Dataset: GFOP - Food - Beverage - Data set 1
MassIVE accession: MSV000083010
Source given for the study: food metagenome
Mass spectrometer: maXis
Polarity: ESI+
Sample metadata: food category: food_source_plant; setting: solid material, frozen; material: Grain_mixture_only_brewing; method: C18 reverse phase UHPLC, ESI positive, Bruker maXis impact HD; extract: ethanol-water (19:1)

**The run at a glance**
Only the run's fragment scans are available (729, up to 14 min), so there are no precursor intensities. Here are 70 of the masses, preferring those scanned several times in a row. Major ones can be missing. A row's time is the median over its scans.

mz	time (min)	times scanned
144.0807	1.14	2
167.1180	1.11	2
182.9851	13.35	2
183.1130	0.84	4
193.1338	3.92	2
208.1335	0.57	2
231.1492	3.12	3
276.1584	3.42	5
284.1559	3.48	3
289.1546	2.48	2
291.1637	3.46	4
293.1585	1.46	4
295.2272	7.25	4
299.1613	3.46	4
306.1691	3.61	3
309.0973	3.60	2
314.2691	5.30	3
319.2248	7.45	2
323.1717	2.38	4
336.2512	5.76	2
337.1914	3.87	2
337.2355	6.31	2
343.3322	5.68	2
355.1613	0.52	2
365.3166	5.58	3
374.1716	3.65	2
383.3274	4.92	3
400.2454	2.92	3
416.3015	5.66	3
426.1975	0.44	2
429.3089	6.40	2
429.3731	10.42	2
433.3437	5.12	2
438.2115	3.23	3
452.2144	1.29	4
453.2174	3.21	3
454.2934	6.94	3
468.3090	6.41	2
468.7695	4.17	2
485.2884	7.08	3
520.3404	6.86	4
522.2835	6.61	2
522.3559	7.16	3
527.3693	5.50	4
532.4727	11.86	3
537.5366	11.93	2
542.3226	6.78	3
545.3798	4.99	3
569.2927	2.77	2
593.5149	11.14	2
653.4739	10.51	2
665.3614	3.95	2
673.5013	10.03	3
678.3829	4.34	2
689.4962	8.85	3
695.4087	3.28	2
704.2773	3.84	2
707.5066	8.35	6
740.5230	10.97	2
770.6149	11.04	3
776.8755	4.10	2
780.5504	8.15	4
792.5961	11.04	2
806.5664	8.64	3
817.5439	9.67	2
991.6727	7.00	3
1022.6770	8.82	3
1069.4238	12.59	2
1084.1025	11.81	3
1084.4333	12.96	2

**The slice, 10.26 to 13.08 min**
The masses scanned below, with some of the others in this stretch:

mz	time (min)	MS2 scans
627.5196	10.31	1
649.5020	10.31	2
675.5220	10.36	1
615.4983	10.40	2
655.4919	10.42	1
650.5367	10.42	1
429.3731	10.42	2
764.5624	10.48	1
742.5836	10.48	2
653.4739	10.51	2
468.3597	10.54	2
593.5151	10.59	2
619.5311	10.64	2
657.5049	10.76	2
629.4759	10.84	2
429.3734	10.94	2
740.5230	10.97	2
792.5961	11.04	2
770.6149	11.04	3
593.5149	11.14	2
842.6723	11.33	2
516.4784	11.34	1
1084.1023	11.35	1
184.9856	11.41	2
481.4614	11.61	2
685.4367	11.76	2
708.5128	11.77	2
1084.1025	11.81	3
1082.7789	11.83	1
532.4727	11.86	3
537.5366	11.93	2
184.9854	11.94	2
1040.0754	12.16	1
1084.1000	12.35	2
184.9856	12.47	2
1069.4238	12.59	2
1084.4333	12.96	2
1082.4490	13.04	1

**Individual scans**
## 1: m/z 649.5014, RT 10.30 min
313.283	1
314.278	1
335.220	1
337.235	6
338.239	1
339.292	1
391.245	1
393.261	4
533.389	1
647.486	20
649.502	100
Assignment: Ion formula probably C37H70NaO7+.

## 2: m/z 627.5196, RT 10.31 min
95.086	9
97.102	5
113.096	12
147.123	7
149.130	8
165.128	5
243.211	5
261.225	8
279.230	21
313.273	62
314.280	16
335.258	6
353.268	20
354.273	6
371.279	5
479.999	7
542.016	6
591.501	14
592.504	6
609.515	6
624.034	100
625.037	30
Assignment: Ion formula probably C37H71O7+. Another ion of the same compound would help confirm this.

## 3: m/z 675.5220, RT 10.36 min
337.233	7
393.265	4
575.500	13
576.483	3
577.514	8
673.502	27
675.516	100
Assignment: Ion formula probably C39H72NaO7+.

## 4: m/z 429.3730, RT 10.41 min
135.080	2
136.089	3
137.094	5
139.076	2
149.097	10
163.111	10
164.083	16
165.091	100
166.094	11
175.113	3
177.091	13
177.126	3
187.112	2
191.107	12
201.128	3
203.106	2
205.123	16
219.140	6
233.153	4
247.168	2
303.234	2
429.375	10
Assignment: C29H49O2+; most likely C29H48O2 as [M+H]+. No structure assigned.
Peak assignments: 149.097 C10H13O+ | 163.111 C11H15O+ | 164.083 C10H12O2+• | 165.091 C10H13O2+ | 177.091 C11H13O2+ | 191.107 C12H15O2+ | 205.123 C13H17O2+ | 429.375 C29H49O2+ precursor

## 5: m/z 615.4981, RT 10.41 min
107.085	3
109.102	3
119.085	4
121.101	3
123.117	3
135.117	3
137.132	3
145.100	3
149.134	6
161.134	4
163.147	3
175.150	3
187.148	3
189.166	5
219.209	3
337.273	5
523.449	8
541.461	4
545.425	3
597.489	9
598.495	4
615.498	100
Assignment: Ion formula probably C39H67O5+.
Peak assignments: 107.085 C8H11+ | 109.102 C8H13+ | 119.085 C9H11+ | 121.101 C9H13+ | 123.117 C9H15+ | 135.117 C10H15+ | 137.132 C10H17+ | 149.134 C11H17+ | 187.148 C14H19+ | 337.273 C21H37O3+ | 523.449 C36H59O2+ | 541.461 C36H61O3+ | 597.489 C39H65O4+ | 615.498 C39H67O5+ precursor

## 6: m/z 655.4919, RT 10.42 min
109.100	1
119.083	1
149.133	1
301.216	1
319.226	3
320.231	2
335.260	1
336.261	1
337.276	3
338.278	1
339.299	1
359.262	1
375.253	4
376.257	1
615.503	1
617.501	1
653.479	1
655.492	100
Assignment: C39H68NaO6+; most likely C39H68O6 as [M+Na]+. No structure assigned.
Peak assignments: 149.133 C11H17+ | 301.216 C20H29O2+ | 335.260 C21H35O3+ | 337.276 C21H37O3+ | 375.253 C23H35O4+ | 655.492 C39H68NaO6+ precursor

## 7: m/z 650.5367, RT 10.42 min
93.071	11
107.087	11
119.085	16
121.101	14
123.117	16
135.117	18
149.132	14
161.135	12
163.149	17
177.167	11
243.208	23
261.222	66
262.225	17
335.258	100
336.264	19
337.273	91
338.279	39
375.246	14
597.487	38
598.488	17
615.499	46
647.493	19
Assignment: Elutes with scan 6, and the two masses fit one molecule, C39H68O6, as [M+Na]+ there and [M+NH4]+ here. So this ion is probably C39H72NO6+.
Peak assignments: 93.071 C7H9+ | 119.085 C9H11+ | 121.101 C9H13+ | 123.117 C9H15+ | 135.117 C10H15+ | 149.132 C11H17+ | 163.149 C12H19+ | 261.222 C18H29O+ | 335.258 C21H35O3+ | 597.487 C39H65O4+ | 615.499 C39H67O5+

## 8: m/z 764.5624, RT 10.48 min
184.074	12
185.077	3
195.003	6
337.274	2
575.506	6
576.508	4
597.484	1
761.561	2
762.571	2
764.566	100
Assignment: Lipid: PC O-36:6 (C44H78NO7P, [M+H]+).
Peak assignments: 184.074 C5H15NO4P+ | 337.274 C21H37O3+ | 575.506 C37H67O4+ | 597.484 C32H70O7P+ | 764.566 C44H79NO7P+ precursor

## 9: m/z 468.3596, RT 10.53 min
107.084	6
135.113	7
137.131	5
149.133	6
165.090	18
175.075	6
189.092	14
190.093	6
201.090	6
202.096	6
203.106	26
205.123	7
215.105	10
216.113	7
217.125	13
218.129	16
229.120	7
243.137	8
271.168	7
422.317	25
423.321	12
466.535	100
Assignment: Precursor loses C2H6O to 422.317. Low-mass fragments fit 149.133 C11H17+, 135.113 C5H15N2O2+.

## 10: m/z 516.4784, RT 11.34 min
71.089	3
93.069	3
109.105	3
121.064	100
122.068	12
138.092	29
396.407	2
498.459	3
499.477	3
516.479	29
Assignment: [M+H]+ of C34H61NO2; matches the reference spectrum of CCCCCCCCCCCCCCCCCCCCCCCCCC(=O)NCCc1ccc(O)cc1. Chain isomers are possible.
Peak assignments: 93.069 C7H9+ | 121.064 C8H9O+ | 138.092 C8H12NO+ | 516.479 C34H62NO2+ precursor

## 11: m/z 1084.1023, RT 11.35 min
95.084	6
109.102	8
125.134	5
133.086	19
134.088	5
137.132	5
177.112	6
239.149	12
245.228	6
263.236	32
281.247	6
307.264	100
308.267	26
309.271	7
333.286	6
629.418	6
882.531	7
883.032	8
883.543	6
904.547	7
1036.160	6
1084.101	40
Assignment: Low-mass fragments fit 137.132 C10H17+, 133.086 C6H13O3+. Possible markers: 133.086 (polyethylene glycol unit).

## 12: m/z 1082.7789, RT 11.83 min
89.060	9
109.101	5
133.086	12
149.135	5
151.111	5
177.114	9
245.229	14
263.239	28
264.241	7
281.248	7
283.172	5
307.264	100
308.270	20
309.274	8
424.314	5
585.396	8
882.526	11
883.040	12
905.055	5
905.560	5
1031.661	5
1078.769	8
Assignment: Low-mass fragments fit 109.101 C8H13+, 89.060 C4H9O2+.

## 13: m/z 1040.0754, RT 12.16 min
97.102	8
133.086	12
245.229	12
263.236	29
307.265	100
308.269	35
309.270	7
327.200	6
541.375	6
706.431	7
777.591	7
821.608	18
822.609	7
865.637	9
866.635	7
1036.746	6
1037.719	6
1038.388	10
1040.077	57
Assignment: Low-mass fragments fit 133.086 C6H13O3+, 97.102 C7H13+.

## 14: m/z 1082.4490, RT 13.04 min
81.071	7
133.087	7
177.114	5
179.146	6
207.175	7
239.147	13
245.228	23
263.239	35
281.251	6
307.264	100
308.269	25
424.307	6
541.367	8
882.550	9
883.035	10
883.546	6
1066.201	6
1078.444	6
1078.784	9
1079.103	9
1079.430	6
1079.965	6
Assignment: Low-mass fragments fit 133.087 C6H13O3+, 81.071 C6H9+.

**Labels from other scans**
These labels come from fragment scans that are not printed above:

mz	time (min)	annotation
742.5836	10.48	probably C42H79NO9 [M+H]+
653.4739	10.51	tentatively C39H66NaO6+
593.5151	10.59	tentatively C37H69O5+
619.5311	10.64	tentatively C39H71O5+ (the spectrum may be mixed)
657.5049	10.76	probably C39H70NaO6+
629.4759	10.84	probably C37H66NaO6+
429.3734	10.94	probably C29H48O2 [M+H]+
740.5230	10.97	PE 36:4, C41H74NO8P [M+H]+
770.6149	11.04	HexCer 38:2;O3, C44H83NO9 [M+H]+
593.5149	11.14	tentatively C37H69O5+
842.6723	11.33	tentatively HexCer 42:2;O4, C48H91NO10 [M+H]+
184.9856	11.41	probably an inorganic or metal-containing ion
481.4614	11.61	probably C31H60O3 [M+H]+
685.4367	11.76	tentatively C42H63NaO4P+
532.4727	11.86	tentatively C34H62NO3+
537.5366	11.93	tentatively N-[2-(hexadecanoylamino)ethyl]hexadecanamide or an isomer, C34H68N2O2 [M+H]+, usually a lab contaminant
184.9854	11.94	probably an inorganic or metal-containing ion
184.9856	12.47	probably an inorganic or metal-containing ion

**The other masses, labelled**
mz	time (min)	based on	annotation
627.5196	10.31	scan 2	tentatively C37H71O7+
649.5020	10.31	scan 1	tentatively C37H70NaO7+
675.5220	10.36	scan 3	tentatively C39H72NaO7+
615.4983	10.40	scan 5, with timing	probably [M+H-H2O]+ of the molecule that gives 650.5367 (C39H68O6)
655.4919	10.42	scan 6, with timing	probably [M+Na]+ of the molecule that gives 650.5367 (C39H68O6)
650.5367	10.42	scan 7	probably C39H68O6 [M+NH4]+
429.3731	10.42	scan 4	probably C29H48O2 [M+H]+
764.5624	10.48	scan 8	PC O-36:6, C44H78NO7P [M+H]+
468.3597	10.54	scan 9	unassigned
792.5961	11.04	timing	probably [M+Na]+ of the molecule that gives 770.6149 (HexCer 38:2;O3)
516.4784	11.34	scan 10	putatively CCCCCCCCCCCCCCCCCCCCCCCCCC(=O)NCCc1ccc(O)cc1 or an isomer, C34H61NO2 [M+H]+
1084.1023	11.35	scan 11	unassigned
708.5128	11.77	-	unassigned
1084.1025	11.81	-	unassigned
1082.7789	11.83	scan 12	unassigned
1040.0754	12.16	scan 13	unassigned
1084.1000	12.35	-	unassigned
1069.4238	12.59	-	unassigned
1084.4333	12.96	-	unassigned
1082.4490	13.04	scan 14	unassigned

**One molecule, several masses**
- At 10.42 min, 3 masses probably come from one molecule, C39H68O6: 650.5367 [M+NH4]+, 655.4919 [M+Na]+ and 615.4983 [M+H-H2O]+.
- At 11.04 min, 2 masses probably come from one molecule, HexCer 38:2;O3 (C44H83NO9): 770.6149 [M+H]+ and 792.5961 [M+Na]+.